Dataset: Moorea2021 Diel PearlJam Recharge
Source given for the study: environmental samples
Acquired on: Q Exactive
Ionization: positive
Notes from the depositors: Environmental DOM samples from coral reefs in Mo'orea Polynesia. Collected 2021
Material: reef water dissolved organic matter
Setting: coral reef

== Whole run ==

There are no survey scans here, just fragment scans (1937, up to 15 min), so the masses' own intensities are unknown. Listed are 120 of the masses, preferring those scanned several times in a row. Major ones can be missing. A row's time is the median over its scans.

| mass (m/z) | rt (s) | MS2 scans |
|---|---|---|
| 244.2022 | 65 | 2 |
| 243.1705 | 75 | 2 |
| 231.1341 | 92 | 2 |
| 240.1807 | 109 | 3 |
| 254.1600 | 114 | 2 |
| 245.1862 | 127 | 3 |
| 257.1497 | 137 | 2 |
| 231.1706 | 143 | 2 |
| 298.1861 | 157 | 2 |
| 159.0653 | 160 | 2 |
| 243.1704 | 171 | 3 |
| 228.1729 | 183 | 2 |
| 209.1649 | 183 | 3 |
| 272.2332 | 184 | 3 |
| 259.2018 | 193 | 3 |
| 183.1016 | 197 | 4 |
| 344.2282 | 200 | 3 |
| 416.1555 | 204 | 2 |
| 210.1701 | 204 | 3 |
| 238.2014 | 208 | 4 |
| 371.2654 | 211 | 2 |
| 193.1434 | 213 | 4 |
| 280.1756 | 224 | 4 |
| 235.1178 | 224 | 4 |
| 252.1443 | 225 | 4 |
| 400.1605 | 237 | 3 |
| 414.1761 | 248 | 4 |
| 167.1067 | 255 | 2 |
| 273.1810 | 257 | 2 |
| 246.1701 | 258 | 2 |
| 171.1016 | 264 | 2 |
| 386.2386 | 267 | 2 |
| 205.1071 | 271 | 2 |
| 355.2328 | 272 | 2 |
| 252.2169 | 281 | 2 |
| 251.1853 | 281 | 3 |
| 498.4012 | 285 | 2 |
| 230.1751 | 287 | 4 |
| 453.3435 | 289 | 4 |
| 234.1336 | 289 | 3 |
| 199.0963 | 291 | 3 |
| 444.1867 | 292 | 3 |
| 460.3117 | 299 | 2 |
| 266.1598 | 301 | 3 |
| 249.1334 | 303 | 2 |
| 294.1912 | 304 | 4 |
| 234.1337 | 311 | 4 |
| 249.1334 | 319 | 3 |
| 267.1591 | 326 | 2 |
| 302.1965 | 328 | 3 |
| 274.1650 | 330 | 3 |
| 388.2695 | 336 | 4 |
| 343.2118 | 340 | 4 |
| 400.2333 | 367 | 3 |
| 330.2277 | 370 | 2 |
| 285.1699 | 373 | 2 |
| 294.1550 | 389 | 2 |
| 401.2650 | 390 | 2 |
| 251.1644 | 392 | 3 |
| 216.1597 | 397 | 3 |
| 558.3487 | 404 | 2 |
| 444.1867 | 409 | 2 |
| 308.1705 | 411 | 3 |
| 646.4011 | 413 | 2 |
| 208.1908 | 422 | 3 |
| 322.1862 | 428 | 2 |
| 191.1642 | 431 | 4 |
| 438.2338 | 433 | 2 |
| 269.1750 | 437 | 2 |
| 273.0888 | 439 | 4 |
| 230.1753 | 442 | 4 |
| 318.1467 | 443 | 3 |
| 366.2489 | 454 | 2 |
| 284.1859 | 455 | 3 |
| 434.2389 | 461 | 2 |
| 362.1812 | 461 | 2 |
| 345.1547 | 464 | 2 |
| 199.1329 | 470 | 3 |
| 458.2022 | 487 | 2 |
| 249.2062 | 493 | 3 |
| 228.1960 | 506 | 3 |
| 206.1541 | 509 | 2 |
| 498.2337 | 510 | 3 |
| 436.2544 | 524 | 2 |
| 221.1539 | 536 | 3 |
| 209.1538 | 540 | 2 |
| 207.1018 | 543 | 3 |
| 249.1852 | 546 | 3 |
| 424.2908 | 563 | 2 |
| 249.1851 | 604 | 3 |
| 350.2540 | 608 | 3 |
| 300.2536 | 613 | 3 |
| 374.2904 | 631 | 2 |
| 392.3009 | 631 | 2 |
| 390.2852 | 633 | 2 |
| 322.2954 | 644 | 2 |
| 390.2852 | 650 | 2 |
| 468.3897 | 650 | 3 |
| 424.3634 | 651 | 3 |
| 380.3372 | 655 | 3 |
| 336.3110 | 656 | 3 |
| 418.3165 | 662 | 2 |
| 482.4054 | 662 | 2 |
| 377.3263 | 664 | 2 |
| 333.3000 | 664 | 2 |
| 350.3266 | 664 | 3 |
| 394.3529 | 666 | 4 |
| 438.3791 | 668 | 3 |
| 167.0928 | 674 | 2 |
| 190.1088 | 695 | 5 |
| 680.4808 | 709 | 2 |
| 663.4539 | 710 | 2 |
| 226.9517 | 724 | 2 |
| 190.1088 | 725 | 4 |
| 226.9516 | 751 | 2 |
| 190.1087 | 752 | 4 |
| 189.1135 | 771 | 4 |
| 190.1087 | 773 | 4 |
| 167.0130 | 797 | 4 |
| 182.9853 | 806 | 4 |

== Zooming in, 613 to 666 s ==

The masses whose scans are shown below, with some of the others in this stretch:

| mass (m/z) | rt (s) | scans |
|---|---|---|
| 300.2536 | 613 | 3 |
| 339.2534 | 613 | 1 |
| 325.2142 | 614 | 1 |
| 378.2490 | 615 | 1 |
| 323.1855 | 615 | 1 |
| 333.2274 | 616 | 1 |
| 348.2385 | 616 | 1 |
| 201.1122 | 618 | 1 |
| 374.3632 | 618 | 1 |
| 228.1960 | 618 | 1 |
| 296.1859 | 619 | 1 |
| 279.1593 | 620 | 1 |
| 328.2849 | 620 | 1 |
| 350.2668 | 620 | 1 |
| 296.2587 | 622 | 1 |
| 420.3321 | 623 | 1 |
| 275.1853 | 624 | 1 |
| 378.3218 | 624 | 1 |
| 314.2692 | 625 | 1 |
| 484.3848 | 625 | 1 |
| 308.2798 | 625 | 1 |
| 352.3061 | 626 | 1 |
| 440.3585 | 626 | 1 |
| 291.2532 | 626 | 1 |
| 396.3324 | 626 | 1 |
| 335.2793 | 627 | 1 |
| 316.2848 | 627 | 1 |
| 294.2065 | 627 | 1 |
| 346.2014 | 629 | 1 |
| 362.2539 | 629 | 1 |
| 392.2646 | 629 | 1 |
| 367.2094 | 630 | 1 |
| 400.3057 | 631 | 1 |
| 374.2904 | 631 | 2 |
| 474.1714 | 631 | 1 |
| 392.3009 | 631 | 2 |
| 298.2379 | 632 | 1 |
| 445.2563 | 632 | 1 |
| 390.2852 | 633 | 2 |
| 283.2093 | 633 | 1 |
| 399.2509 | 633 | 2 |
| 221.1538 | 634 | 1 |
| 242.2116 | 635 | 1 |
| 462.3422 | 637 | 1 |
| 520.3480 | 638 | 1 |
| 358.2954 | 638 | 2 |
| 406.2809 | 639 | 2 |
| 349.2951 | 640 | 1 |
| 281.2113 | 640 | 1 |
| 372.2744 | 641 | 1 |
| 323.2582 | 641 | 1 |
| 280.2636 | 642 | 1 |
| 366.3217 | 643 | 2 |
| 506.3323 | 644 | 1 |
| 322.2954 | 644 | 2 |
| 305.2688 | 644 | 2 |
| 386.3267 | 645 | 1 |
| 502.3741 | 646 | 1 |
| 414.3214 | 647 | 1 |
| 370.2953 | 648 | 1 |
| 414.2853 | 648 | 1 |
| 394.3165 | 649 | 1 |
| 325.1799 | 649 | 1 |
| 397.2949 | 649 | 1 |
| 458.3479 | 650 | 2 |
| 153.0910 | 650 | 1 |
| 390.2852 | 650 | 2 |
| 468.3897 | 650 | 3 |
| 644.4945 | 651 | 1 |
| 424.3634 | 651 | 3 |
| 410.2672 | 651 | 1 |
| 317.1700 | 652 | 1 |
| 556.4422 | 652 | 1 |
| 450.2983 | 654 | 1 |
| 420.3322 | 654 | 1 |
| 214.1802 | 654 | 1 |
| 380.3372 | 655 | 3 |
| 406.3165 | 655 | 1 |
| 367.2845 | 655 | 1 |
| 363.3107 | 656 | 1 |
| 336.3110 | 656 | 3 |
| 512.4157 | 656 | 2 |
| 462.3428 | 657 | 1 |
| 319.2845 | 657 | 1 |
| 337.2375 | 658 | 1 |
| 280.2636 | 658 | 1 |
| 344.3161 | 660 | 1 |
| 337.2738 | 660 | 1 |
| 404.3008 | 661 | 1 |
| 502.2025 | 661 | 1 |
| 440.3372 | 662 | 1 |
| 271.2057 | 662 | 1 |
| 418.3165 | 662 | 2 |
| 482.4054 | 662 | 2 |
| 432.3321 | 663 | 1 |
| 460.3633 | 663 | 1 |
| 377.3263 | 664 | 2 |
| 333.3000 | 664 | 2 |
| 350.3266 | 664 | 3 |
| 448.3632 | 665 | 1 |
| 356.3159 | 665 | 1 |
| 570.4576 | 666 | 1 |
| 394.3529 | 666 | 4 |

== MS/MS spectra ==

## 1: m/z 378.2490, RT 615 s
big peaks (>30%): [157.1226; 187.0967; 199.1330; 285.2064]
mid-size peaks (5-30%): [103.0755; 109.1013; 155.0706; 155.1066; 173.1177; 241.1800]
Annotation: Ion C18H36NO7+, likely [M+NH4]+ of C18H32O7; structure open. Class: Fatty Acyls.
Fragment ions: 285.2064 C16H29O4+ (C2H7NO3 lost) | 241.1800 C14H25O3+ | 199.1330 C11H19O3+ | 187.0967 C9H15O4+ | 173.1177 C9H17O3+ | 157.1226 C9H17O2+ | 155.1066 C9H15O2+ | 155.0706 C8H11O3+ | 109.1013 C8H13+ | 103.0755 C5H11O2+

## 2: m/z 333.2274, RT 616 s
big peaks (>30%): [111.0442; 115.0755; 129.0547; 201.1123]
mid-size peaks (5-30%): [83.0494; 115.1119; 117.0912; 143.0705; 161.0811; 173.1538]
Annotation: Ion C17H33O6+, likely [M+H]+ of C17H32O6; structure open.
Fragment ions: 201.1123 C10H17O4+ | 173.1538 C10H21O2+ | 161.0811 C7H13O4+ | 143.0705 C7H11O3+ | 129.0547 C6H9O3+ | 117.0912 C6H13O2+ | 115.1119 C7H15O+ | 115.0755 C6H11O2+ | 111.0442 C6H7O2+ | 83.0494 C5H7O+

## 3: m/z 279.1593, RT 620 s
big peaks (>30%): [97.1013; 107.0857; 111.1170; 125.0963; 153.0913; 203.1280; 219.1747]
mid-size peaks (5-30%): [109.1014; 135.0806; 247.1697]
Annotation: [M+H]+ of C16H22O4; a weak lead is 1-O-methyl 9-O-phenyl nonanedioate, COC(=O)CCCCCCCC(=O)Oc1ccccc1 or something close to it.
Fragment ions: 203.1280 C10H19O4+ (C6H4 lost) | 153.0913 C9H13O2+ | 135.0806 C9H11O+ | 125.0963 C8H13O+ | 111.1170 C8H15+ | 109.1014 C8H13+ | 107.0857 C8H11+ | 97.1013 C7H13+
Possible structures for C16H22O4 [M+H]+ (probability): 1-O-methyl 9-O-phenyl nonanedioate, COC(=O)CCCCCCCC(=O)Oc1ccccc1, p=0.30 | not listed, p=0.70

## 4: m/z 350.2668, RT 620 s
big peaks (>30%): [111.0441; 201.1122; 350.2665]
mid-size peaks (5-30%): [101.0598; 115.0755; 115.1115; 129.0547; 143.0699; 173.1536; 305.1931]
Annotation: Ion formula probably C19H37NNaO3+. This ion alone may not settle the call.
Fragment ions: 350.2665 C19H37NNaO3+ (precursor) | 173.1536 C10H21O2+ | 143.0699 C7H11O3+ | 129.0547 C6H9O3+ | 115.1115 C7H15O+ | 115.0755 C6H11O2+ | 111.0441 C6H7O2+ | 101.0598 C5H9O2+

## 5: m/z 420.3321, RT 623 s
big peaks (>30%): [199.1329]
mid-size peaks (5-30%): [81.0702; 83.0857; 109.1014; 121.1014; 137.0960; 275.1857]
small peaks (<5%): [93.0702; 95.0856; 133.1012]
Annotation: Tentative formulas, best first: C22H46NO6+ 0.74. The first would be C22H42O6 as [M+NH4]+. Under C22H46NO6+: fragment formulas: 275.1857 C14H27O5+, 199.1329 C11H19O3+, 137.0960 C9H13O+, 133.1012 C10H13+, 121.1014 C9H13+, 109.1014 C8H13+, 95.0856 C7H11+, 93.0702 C7H9+, 83.0857 C6H11+, 81.0702 C6H9+.

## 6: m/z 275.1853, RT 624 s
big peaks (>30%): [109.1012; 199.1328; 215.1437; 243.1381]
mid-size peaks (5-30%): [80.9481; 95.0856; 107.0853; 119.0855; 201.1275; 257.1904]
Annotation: Ion C14H27O5+, likely [M+H]+ of C14H26O5; structure open.
Fragment ions: 199.1328 C11H19O3+ (C3H8O2 lost) | 119.0855 C9H11+ | 109.1012 C8H13+ | 107.0853 C8H11+ | 95.0856 C7H11+

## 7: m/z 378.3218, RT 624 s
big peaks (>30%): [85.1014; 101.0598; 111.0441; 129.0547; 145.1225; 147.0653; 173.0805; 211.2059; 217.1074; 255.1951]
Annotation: Ion formula probably C20H44NO5+. A better scan would help confirm this.
Fragment ions: 173.0805 C8H13O4+ | 147.0653 C6H11O4+ | 145.1225 C8H17O2+ | 129.0547 C6H9O3+ | 111.0441 C6H7O2+ | 101.0598 C5H9O2+ | 85.1014 C6H13+

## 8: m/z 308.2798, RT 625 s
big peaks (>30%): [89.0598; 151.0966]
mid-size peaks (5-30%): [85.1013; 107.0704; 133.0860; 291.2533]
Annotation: [M+NH4]+ of C16H34O4; a weak lead is 2-[2-(2-decoxyethoxy)ethoxy]ethanol, CCCCCCCCCCOCCOCCOCCO or something close to it. Class: Organooxygen compounds.
Fragment ions: 291.2533 C16H35O4+ (NH3 lost) | 151.0966 C6H15O4+ | 107.0704 C4H11O3+ | 85.1013 C6H13+

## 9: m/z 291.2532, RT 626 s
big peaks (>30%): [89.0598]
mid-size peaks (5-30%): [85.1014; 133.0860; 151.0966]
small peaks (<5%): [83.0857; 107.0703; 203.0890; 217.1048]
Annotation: Elutes with scan 8, and together they fit one molecule, C16H34O4, as [M+NH4]+ there and [M+H]+ here. [M+H]+ of C16H34O4; a weak lead is 2-[2-(2-decoxyethoxy)ethoxy]ethanol, CCCCCCCCCCOCCOCCOCCO or something close to it. Class: Organooxygen compounds.
Fragment ions: 151.0966 C6H15O4+ | 107.0703 C4H11O3+ | 85.1014 C6H13+

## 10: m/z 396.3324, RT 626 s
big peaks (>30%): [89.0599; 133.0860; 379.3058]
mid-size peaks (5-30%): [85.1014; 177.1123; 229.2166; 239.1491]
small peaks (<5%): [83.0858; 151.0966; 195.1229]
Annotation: [M+NH4]+ of C20H42O6; a weak lead is 2-[2-[2-[2-(2-decoxyethoxy)ethoxy]ethoxy]ethoxy]ethanol, CCCCCCCCCCOCCOCCOCCOCCOCCO or something close to it. Class: Organooxygen compounds.
Fragment ions: 379.3058 C20H43O6+ (NH3 lost) | 239.1491 C10H23O6+ | 177.1123 C8H17O4+ | 151.0966 C6H15O4+ | 133.0860 C6H13O3+ | 89.0599 C4H9O2+ | 85.1014 C6H13+

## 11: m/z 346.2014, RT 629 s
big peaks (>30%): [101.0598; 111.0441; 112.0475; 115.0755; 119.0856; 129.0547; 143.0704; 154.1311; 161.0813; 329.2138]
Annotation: Ion formula probably C20H28NO4+.
Fragment ions: 161.0813 C7H13O4+ | 143.0704 C7H11O3+ | 129.0547 C6H9O3+ | 119.0856 C9H11+ | 115.0755 C6H11O2+ | 111.0441 C6H7O2+ | 101.0598 C5H9O2+

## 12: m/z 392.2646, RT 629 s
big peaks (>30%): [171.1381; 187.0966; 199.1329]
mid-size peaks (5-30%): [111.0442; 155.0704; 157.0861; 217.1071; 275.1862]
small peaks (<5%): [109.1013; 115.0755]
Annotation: Ion C19H38NO7+, likely [M+NH4]+ of C19H34O7; structure open.
Fragment ions: 275.1862 C14H27O5+ | 217.1071 C10H17O5+ | 199.1329 C11H19O3+ | 187.0966 C9H15O4+ | 171.1381 C10H19O2+ | 157.0861 C8H13O3+ | 155.0704 C8H11O3+ | 115.0755 C6H11O2+ | 111.0442 C6H7O2+ | 109.1013 C8H13+

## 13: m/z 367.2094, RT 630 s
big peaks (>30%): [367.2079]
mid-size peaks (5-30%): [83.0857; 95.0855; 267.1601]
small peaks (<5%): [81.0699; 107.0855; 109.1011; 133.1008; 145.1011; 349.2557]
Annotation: Ion C18H32NaO6+, likely [M+Na]+ of C18H32O6; structure open. Class: Fatty Acyls. This ion alone may not settle the call.
Fragment ions: 367.2079 C18H32NaO6+ (precursor) | 267.1601 C15H23O4+ | 145.1011 C11H13+ | 133.1008 C10H13+ | 109.1011 C8H13+ | 107.0855 C8H11+ | 95.0855 C7H11+ | 83.0857 C6H11+ | 81.0699 C6H9+

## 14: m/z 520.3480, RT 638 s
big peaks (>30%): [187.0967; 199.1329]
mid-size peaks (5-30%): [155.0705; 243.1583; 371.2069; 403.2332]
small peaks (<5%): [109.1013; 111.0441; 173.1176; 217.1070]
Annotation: Ion C26H50NO9+, likely [M+NH4]+ of C26H46O9; structure open.
Fragment ions: 403.2332 C20H35O8+ | 243.1583 C13H23O4+ | 199.1329 C11H19O3+ | 187.0967 C9H15O4+ | 155.0705 C8H11O3+ | 111.0441 C6H7O2+ | 109.1013 C8H13+

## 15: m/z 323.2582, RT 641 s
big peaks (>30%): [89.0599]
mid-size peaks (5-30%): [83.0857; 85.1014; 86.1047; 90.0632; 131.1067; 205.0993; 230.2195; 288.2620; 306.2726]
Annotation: Ion formula probably C20H35O3+.
Fragment ions: 131.1067 C7H15O2+ | 85.1014 C6H13+ | 83.0857 C6H11+

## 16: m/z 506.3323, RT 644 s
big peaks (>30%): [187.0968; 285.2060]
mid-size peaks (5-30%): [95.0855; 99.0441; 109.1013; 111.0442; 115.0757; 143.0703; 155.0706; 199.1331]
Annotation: Ion C25H48NO9+, likely [M+NH4]+ of C25H44O9; structure open.
Fragment ions: 285.2060 C16H29O4+ | 199.1331 C11H19O3+ | 187.0968 C9H15O4+ | 155.0706 C8H11O3+ | 143.0703 C7H11O3+ | 115.0757 C6H11O2+ | 111.0442 C6H7O2+ | 109.1013 C8H13+ | 99.0441 C5H7O2+ | 95.0855 C7H11+

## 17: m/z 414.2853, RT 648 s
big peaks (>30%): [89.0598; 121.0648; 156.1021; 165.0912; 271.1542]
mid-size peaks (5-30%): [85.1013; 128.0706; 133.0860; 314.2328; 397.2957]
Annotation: Composition C22H40NO6+; not identified further.
Fragment ions: 314.2328 C17H32NO4+ | 271.1542 C14H23O5+ | 165.0912 C10H13O2+ | 156.1021 C8H14NO2+ | 121.0648 C8H9O+ | 85.1013 C6H13+

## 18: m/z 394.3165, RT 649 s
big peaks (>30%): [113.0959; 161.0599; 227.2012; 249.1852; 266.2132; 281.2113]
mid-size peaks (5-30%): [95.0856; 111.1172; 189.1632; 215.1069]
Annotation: Ion C20H44NO6+, likely [M+NH4]+ of C20H40O6; structure open. A better scan would help confirm this.
Fragment ions: 281.2113 C17H29O3+ | 189.1632 C14H21+ | 113.0959 C7H13O+ | 111.1172 C8H15+ | 95.0856 C7H11+
Possible structures for C20H40O6 [M+NH4]+ (probability): 2-[2-[2-(2-hydroxyethoxy)ethoxy]ethoxy]ethyl dodecanoate, CCCCCCCCCCCC(=O)OCCOCCOCCOCCO, p=0.15 | not listed, p=0.85

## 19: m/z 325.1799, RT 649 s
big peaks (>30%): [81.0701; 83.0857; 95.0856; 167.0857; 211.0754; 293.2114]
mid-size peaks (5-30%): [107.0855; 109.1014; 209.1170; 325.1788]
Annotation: Composition C21H25O3+; not identified further.
Fragment ions: 325.1788 C21H25O3+ (precursor) | 211.0754 C14H11O2+ | 209.1170 C12H17O3+ | 167.0857 C13H11+ | 109.1014 C8H13+ | 107.0855 C8H11+ | 95.0856 C7H11+ | 83.0857 C6H11+ | 81.0701 C6H9+

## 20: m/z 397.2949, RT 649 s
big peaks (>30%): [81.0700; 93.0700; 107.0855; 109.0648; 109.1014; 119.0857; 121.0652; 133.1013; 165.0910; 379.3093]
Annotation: Ion C23H41O5+, likely [M+H]+ of C23H40O5; structure open.
Fragment ions: 165.0910 C10H13O2+ | 133.1013 C10H13+ | 121.0652 C8H9O+ | 119.0857 C9H11+ | 109.1014 C8H13+ | 109.0648 C7H9O+ | 107.0855 C8H11+ | 93.0700 C7H9+ | 81.0700 C6H9+

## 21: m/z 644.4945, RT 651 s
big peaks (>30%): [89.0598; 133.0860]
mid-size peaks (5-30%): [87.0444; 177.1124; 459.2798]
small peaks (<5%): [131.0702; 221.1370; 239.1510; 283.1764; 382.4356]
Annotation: Ion C32H70NO11+, likely [M+NH4]+ of C32H66O11; structure open. Class: Organooxygen compounds.
Fragment ions: 459.2798 C20H43O11+ | 177.1124 C8H17O4+ | 133.0860 C6H13O3+ | 131.0702 C6H11O3+ | 89.0598 C4H9O2+ | 87.0444 C4H7O2+
Possible structures for C32H66O11 [M+NH4]+ (probability): CCCCCCCCCCCCOCCOCCOCCOCCOCCOCCOCCOCCOCCOCCO, p=0.37 | CC(C)CC(C)CC(CC(C)C)OCCOCCOCCOCCOCCOCCOCCOCCOCCOCCO, p=0.06 | CCCCCCCCCCC(C)OCCOCCOCCOCCOCCOCCOCCOCCOCCOCCO (in silico), p=0.04 | not listed, p=0.53

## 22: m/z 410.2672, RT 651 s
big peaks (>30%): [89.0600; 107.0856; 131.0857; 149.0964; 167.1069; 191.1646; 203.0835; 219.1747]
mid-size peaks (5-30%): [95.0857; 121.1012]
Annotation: Tentative formulas, best first: C19H41NO6P+ 0.53. The first would be C19H40NO6P as [M+H]+. Under C19H41NO6P+: peaks explained: 219.1747 C15H23O+, 203.0835 C9H16O3P+, 191.1646 C10H23O3+, 167.1069 C10H15O2+, 149.0964 C10H13O+, 131.0857 C10H11+, 121.1012 C9H13+, 107.0856 C8H11+, 95.0857 C7H11+, 89.0600 C4H9O2+.

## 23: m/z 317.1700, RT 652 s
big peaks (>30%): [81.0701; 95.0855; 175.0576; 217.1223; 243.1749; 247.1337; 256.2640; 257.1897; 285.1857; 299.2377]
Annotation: Ion formula probably C14H25N2O6+. This spectrum alone may not be enough to confirm it.

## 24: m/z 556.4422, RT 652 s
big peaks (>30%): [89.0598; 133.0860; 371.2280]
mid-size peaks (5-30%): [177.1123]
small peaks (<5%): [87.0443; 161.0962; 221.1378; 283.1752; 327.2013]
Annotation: Likely Octaethylene glycol monododecyl ether, CCCCCCCCCCCCOCCOCCOCCOCCOCCOCCOCCOCCO or a close isomer (C28H58O9, [M+NH4]+). Class: Organooxygen compounds.
Fragment ions: 371.2280 C16H35O9+ | 177.1123 C8H17O4+ | 133.0860 C6H13O3+ | 89.0598 C4H9O2+

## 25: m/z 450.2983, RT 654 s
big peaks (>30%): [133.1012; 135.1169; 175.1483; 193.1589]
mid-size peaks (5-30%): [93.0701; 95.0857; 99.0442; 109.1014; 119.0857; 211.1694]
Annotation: Tentative formulas, best first: C22H45NO6P+ 0.45; C29H40NO3+ 0.13. Small ions: 135.1169 C10H15+, 133.1012 C10H13+, 119.0857 C9H11+, 109.1014 C8H13+, 99.0442 C5H7O2+, 95.0857 C7H11+, 93.0701 C7H9+.

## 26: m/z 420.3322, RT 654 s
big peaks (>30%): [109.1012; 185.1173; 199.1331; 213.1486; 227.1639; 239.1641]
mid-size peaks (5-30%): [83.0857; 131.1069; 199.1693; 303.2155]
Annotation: Ion C22H46NO6+, likely [M+NH4]+ of C22H42O6; structure open. A better scan would help confirm this.
Fragment ions: 303.2155 C16H31O5+ | 227.1639 C13H23O3+ | 213.1486 C12H21O3+ | 199.1693 C12H23O2+ | 199.1331 C11H19O3+ | 185.1173 C10H17O3+ | 131.1069 C7H15O2+ | 109.1012 C8H13+ | 83.0857 C6H11+

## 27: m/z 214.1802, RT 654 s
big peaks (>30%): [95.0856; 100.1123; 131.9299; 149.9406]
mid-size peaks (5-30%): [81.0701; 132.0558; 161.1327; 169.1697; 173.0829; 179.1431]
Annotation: Ion formula probably C12H24NO2+. Some main peaks are unassigned, so the spectrum may be mixed.

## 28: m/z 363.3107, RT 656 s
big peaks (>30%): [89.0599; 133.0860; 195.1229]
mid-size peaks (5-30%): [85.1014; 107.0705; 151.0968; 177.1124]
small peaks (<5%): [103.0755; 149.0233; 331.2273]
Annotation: [M+H]+ of C20H42O5; a weak lead is 3,6,9,12-Tetraoxatetracosan-1-ol, CCCCCCCCCCCCOCCOCCOCCOCCO or something close to it. Class: Organooxygen compounds.
Fragment ions: 195.1229 C8H19O5+ | 151.0968 C6H15O4+ | 107.0705 C4H11O3+ | 103.0755 C5H11O2+ | 85.1014 C6H13+
Possible structures for C20H42O5 [M+H]+ (probability): 3,6,9,12-Tetraoxatetracosan-1-ol, CCCCCCCCCCCCOCCOCCOCCOCCO, p=0.30 | 2-[2-[2-[2-(3-methylundecoxy)ethoxy]ethoxy]ethoxy]ethanol, CCCCCCCCC(C)CCOCCOCCOCCOCCO, p=0.03 | not listed, p=0.67

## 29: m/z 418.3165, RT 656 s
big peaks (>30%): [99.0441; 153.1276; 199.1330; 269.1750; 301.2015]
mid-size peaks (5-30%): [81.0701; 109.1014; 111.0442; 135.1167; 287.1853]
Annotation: Ion formula probably C22H44NO6+.
Fragment ions: 301.2015 C16H29O5+ | 287.1853 C15H27O5+ | 199.1330 C11H19O3+ | 153.1276 C10H17O+ | 135.1167 C10H15+ | 111.0442 C6H7O2+ | 109.1014 C8H13+ | 99.0441 C5H7O2+ | 81.0701 C6H9+

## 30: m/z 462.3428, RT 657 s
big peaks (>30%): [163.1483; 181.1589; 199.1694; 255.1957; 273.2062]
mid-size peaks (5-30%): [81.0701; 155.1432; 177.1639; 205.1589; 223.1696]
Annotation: Ion C24H48NO7+, likely [M+NH4]+ of C24H44O7; structure open.
Fragment ions: 273.2062 C15H29O4+ | 255.1957 C15H27O3+ | 223.1696 C14H23O2+ | 205.1589 C14H21O+ | 199.1694 C12H23O2+ | 181.1589 C12H21O+ | 177.1639 C13H21+ | 163.1483 C12H19+ | 155.1432 C10H19O+ | 81.0701 C6H9+

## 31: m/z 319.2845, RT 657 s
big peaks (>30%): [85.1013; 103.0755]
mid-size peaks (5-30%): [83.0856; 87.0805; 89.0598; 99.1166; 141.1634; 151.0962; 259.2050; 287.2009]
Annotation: [M+H]+ of C18H38O4; a weak lead is Triethylene Glycol Monododecyl Ether, CCCCCCCCCCCCOCCOCCOCCO or something close to it. Class: Organooxygen compounds.
Fragment ions: 151.0962 C6H15O4+ | 141.1634 C10H21+ | 103.0755 C5H11O2+ | 99.1166 C7H15+ | 87.0805 C5H11O+ | 85.1013 C6H13+ | 83.0856 C6H11+

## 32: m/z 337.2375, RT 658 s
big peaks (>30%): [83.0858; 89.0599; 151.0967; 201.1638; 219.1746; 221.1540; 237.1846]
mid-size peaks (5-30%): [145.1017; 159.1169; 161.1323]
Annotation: Ion C20H33O4+, likely [M+H]+ of C20H32O4; structure open.
Fragment ions: 237.1846 C15H25O2+ | 221.1540 C14H21O2+ | 219.1746 C15H23O+ | 201.1638 C15H21+ | 161.1323 C12H17+ | 159.1169 C12H15+ | 151.0967 C6H15O4+ | 145.1017 C11H13+ | 83.0858 C6H11+

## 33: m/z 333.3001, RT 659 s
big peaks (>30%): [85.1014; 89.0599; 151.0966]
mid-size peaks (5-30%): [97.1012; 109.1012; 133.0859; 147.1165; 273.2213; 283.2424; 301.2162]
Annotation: [M+H]+ of C19H40O4; a weak lead is 2-[2-(2-tridecoxyethoxy)ethoxy]ethanol, CCCCCCCCCCCCCOCCOCCOCCO or something close to it. Class: Organooxygen compounds.
Fragment ions: 151.0966 C6H15O4+ | 147.1165 C11H15+ | 109.1012 C8H13+ | 97.1012 C7H13+ | 85.1014 C6H13+
Possible structures for C19H40O4 [M+H]+ (probability): 2-[2-(2-tridecoxyethoxy)ethoxy]ethanol, CCCCCCCCCCCCCOCCOCCOCCO, p=0.18 | not listed, p=0.82

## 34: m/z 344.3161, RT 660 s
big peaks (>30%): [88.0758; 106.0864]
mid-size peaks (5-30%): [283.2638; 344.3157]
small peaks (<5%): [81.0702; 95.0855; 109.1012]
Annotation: Likely N,N-bis(2-hydroxyethyl)hexadecanamide, CCCCCCCCCCCCCCCC(=O)N(CCO)CCO or a close isomer (C20H41NO3, [M+H]+). Class: Fatty Acyls.
Fragment ions: 344.3157 C20H42NO3+ (precursor) | 283.2638 C18H35O2+ (C2H7NO lost) | 106.0864 C4H12NO2+ | 88.0758 C4H10NO+

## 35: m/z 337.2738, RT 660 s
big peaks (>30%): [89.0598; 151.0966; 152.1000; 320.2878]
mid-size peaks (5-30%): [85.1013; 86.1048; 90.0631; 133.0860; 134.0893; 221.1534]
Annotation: Ion C21H37O3+, likely [M+H]+ of C21H36O3; structure open. Some main peaks are unassigned, so the spectrum may be mixed.

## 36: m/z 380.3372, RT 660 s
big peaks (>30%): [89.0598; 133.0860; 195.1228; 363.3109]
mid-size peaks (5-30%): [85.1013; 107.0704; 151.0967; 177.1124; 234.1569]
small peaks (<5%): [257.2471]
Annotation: Comes out with scan 28, and together they fit one molecule, C20H42O5, as [M+H]+ there and [M+NH4]+ here. Likely 3,6,9,12-Tetraoxatetracosan-1-ol, CCCCCCCCCCCCOCCOCCOCCOCCO or a close isomer (C20H42O5, [M+NH4]+). Class: Organooxygen compounds.
Fragment ions: 363.3109 C20H43O5+ (NH3 lost) | 195.1228 C8H19O5+ | 151.0967 C6H15O4+ | 107.0704 C4H11O3+ | 85.1013 C6H13+

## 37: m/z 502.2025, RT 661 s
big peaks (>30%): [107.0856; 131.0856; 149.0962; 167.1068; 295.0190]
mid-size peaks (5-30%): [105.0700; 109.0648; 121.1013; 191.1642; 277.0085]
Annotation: Small ions: 131.0856 C10H11+, 121.1013 C9H13+, 107.0856 C8H11+, 105.0700 C8H9+.

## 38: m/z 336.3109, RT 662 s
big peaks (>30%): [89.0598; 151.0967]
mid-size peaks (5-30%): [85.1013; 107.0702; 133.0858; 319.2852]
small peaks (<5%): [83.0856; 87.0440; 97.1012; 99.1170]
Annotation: Appears at about the same time as scan 31, and together they fit one molecule, C18H38O4, as [M+H]+ there and [M+NH4]+ here. Likely Triethylene Glycol Monododecyl Ether, CCCCCCCCCCCCOCCOCCOCCO or a close isomer (C18H38O4, [M+NH4]+). Class: Organooxygen compounds.
Fragment ions: 319.2852 C18H39O4+ (NH3 lost) | 151.0967 C6H15O4+ | 107.0702 C4H11O3+ | 85.1013 C6H13+ | 83.0856 C6H11+

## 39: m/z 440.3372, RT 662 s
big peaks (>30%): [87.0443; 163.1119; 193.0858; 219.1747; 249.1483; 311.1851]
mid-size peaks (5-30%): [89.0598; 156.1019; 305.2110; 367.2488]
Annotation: Ion C25H46NO5+, likely [M+NH4]+ of C25H42O5; structure open. Class: Benzene and substituted derivatives.
Fragment ions: 367.2488 C21H35O5+ (C4H11N lost) | 311.1851 C17H27O5+ | 219.1747 C15H23O+ | 193.0858 C11H13O3+ | 163.1119 C11H15O+ | 156.1019 C8H14NO2+ | 87.0443 C4H7O2+

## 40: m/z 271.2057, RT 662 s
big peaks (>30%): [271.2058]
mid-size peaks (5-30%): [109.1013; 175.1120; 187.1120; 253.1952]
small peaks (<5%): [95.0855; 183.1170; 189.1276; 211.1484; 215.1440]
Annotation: Composition C19H27O+; not identified further.
Fragment ions: 271.2058 C19H27O+ (precursor) | 253.1952 C19H25+ (H2O lost) | 215.1440 C15H19O+ (C4H8 lost) | 211.1484 C16H19+ (C3H8O lost) | 189.1276 C13H17O+ (C6H10 lost) | 187.1120 C13H15O+ (C6H12 lost) | 183.1170 C14H15+ (C5H12O lost) | 175.1120 C12H15O+ (C7H12 lost) | 109.1013 C8H13+ | 95.0855 C7H11+

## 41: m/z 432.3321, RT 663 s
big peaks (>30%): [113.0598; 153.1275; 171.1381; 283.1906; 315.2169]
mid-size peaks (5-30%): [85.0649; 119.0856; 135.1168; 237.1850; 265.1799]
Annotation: Ion C23H46NO6+, likely [M+NH4]+ of C23H42O6; structure open.
Fragment ions: 315.2169 C17H31O5+ | 237.1850 C15H25O2+ | 171.1381 C10H19O2+ | 153.1275 C10H17O+ | 135.1168 C10H15+ | 119.0856 C9H11+ | 113.0598 C6H9O2+ | 85.0649 C5H9O+

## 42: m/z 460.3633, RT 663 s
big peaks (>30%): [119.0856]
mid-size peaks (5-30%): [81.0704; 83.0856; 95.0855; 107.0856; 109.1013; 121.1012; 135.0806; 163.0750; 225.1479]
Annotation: Ion formula probably C23H51NNaO6+. This ion alone may not settle the call.
Fragment ions: 225.1479 C13H21O3+ | 135.0806 C9H11O+ | 121.1012 C9H13+ | 119.0856 C9H11+ | 109.1013 C8H13+ | 107.0856 C8H11+ | 95.0855 C7H11+ | 83.0856 C6H11+ | 81.0704 C6H9+

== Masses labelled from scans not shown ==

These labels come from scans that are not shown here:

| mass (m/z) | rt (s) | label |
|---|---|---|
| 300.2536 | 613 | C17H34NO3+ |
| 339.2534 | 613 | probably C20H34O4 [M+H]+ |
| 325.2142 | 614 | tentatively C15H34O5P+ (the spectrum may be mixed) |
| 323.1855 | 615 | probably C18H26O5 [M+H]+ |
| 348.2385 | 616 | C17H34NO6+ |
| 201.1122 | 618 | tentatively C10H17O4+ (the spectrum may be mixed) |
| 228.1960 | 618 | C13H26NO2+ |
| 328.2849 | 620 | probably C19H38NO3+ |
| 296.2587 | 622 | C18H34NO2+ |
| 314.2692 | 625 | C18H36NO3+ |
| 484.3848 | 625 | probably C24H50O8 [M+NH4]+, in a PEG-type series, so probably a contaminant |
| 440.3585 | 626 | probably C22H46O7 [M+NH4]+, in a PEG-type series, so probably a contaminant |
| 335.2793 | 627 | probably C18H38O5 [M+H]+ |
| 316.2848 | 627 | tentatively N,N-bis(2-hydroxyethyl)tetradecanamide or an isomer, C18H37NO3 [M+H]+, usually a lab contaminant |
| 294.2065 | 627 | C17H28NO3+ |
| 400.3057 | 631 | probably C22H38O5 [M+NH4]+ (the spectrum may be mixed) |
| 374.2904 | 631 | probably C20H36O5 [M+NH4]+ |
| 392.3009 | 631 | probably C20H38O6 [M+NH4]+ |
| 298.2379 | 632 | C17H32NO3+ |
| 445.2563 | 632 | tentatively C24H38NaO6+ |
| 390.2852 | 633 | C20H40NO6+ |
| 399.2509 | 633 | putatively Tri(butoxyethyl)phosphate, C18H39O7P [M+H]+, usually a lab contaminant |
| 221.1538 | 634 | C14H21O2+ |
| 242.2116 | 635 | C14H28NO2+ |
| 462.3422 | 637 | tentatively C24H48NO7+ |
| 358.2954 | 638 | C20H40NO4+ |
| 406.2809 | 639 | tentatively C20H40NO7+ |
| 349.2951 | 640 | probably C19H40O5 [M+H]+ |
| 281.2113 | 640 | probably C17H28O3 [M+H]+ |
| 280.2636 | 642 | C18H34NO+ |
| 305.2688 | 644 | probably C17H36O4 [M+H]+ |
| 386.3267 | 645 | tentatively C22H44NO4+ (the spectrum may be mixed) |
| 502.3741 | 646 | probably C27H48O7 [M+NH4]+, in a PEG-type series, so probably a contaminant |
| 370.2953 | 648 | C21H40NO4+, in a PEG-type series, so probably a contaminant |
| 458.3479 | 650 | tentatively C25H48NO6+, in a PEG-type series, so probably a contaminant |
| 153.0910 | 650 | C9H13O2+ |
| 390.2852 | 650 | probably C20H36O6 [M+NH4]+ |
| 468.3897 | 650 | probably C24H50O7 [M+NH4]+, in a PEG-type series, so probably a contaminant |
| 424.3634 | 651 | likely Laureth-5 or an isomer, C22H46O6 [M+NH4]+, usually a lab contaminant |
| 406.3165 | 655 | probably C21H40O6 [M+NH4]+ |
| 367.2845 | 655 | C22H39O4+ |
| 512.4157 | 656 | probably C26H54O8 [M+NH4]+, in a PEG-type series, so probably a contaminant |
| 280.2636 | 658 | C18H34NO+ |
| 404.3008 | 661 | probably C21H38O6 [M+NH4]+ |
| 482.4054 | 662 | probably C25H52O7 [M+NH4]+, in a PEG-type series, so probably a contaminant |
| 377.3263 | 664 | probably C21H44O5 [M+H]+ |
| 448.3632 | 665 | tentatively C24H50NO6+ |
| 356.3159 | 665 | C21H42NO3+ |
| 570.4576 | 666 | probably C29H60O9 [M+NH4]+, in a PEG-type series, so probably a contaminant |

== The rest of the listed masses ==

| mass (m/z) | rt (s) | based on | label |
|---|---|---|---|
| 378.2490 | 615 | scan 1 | probably C18H32O7 [M+NH4]+ |
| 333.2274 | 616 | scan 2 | probably C17H32O6 [M+H]+ |
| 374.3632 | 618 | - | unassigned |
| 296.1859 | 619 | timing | probably [M+NH4]+ of the molecule that gives 279.1593 (tentatively 1-O-methyl 9-O-phenyl nonanedioate or an isomer) |
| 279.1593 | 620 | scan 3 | tentatively 1-O-methyl 9-O-phenyl nonanedioate or an isomer, C16H22O4 [M+H]+ |
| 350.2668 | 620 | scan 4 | tentatively C19H37NNaO3+ |
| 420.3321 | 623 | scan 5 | unassigned |
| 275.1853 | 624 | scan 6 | probably C14H26O5 [M+H]+ |
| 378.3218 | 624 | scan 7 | tentatively C20H44NO5+ |
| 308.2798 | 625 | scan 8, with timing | probably [M+NH4]+ of the molecule that gives 291.2532 (tentatively 2-[2-(2-decoxyethoxy)ethoxy]ethanol or an isomer), usually a lab contaminant |
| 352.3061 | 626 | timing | probably [M+NH4]+ of the molecule that gives 335.2793 (C18H38O5) |
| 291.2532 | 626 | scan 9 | tentatively 2-[2-(2-decoxyethoxy)ethoxy]ethanol or an isomer, C16H34O4 [M+H]+, usually a lab contaminant |
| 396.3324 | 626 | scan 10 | tentatively 2-[2-[2-[2-(2-decoxyethoxy)ethoxy]ethoxy]ethoxy]ethanol or an isomer, C20H42O6 [M+NH4]+, usually a lab contaminant |
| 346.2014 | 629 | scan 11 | tentatively C20H28NO4+ |
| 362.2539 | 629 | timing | probably [M+NH4]+ of the molecule that gives 367.2094 (C18H32O6) |
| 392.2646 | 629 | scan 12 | probably C19H34O7 [M+NH4]+ |
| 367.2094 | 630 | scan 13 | probably C18H32O6 [M+Na]+ |
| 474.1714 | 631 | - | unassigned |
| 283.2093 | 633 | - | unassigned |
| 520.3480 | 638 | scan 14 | probably C26H46O9 [M+NH4]+ |
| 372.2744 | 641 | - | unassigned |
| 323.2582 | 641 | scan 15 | tentatively C20H35O3+ |
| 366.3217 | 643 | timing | probably [M+NH4]+ of the molecule that gives 349.2951 (C19H40O5) |
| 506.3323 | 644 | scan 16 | probably C25H44O9 [M+NH4]+ |
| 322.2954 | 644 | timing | probably [M+NH4]+ of the molecule that gives 305.2688 (C17H36O4) |
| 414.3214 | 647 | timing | probably [M+NH4]+ of the molecule that gives 397.2949 (C23H40O5) |
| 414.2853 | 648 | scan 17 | C22H40NO6+ |
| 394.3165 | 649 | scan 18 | probably C20H40O6 [M+NH4]+ |
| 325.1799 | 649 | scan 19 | C21H25O3+ |
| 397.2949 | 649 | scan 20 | probably C23H40O5 [M+H]+ |
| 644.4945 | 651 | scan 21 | probably C32H66O11 [M+NH4]+ |
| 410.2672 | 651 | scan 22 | unassigned |
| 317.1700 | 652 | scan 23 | tentatively C14H25N2O6+ |
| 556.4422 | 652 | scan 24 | likely Octaethylene glycol monododecyl ether or an isomer, C28H58O9 [M+NH4]+, usually a lab contaminant |
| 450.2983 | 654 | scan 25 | unassigned |
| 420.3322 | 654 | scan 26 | probably C22H42O6 [M+NH4]+ |
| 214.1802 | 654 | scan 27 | tentatively C12H24NO2+ (the spectrum may be mixed) |
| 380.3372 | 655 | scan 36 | likely 3,6,9,12-Tetraoxatetracosan-1-ol or an isomer, C20H42O5 [M+NH4]+, usually a lab contaminant |
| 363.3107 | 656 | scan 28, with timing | probably [M+H]+ of the molecule that gives 380.3372 (likely 3,6,9,12-Tetraoxatetracosan-1-ol or an isomer), usually a lab contaminant |
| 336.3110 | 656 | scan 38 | likely Triethylene Glycol Monododecyl Ether or an isomer, C18H38O4 [M+NH4]+, usually a lab contaminant |
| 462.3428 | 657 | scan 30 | probably C24H44O7 [M+NH4]+ |
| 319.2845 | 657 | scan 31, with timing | probably [M+H]+ of the molecule that gives 336.3110 (likely Triethylene Glycol Monododecyl Ether or an isomer), usually a lab contaminant |
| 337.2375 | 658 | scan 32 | probably C20H32O4 [M+H]+ |
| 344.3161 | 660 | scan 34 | likely N,N-bis(2-hydroxyethyl)hexadecanamide or an isomer, C20H41NO3 [M+H]+, usually a lab contaminant |
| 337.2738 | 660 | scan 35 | probably C21H36O3 [M+H]+ (the spectrum may be mixed) |
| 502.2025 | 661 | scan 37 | unassigned |
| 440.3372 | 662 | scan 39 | probably C25H42O5 [M+NH4]+ |
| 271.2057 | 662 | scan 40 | C19H27O+ |
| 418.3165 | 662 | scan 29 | tentatively C22H44NO6+ |
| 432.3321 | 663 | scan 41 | probably C23H42O6 [M+NH4]+ |
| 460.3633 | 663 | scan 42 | tentatively C23H51NNaO6+ |
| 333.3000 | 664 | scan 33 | tentatively 2-[2-(2-tridecoxyethoxy)ethoxy]ethanol or an isomer, C19H40O4 [M+H]+, usually a lab contaminant |
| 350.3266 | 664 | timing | probably [M+NH4]+ of the molecule that gives 333.3000 (tentatively 2-[2-(2-tridecoxyethoxy)ethoxy]ethanol or an isomer), usually a lab contaminant |
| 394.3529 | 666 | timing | probably [M+NH4]+ of the molecule that gives 377.3263 (C21H44O5) |

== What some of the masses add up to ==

- At 620 s, 2 masses probably come from one molecule, tentatively 1-O-methyl 9-O-phenyl nonanedioate or an isomer (C16H22O4): 279.1593 [M+H]+ and 296.1859 [M+NH4]+.
- At 626 s, 2 masses probably come from one molecule, tentatively 2-[2-(2-decoxyethoxy)ethoxy]ethanol or an isomer (C16H34O4), usually a lab contaminant: 291.2532 [M+H]+ and 308.2798 [M+NH4]+.
- At 627 s, 2 masses probably come from one molecule, C18H38O5: 335.2793 [M+H]+ and 352.3061 [M+NH4]+.
- At 630 s, 2 masses probably come from one molecule, C18H32O6: 367.2094 [M+Na]+ and 362.2539 [M+NH4]+.
- At 640 s, 2 masses probably come from one molecule, C19H40O5: 349.2951 [M+H]+ and 366.3217 [M+NH4]+.
- At 644 s, 2 masses probably come from one molecule, C17H36O4: 305.2688 [M+H]+ and 322.2954 [M+NH4]+.
- At 649 s, 2 masses probably come from one molecule, C23H40O5: 397.2949 [M+H]+ and 414.3214 [M+NH4]+.
- At 655 s, 2 masses probably come from one molecule, likely 3,6,9,12-Tetraoxatetracosan-1-ol or an isomer (C20H42O5), usually a lab contaminant: 380.3372 [M+NH4]+ and 363.3107 [M+H]+.
- At 656 s, 2 masses probably come from one molecule, likely Triethylene Glycol Monododecyl Ether or an isomer (C18H38O4), usually a lab contaminant: 336.3110 [M+NH4]+ and 319.2845 [M+H]+.
- At 664 s, 2 masses probably come from one molecule, C21H44O5: 377.3263 [M+H]+ and 394.3529 [M+NH4]+.
- At 664 s, 2 masses probably come from one molecule, tentatively 2-[2-(2-tridecoxyethoxy)ethoxy]ethanol or an isomer (C19H40O4), usually a lab contaminant: 333.3000 [M+H]+ and 350.3266 [M+NH4]+.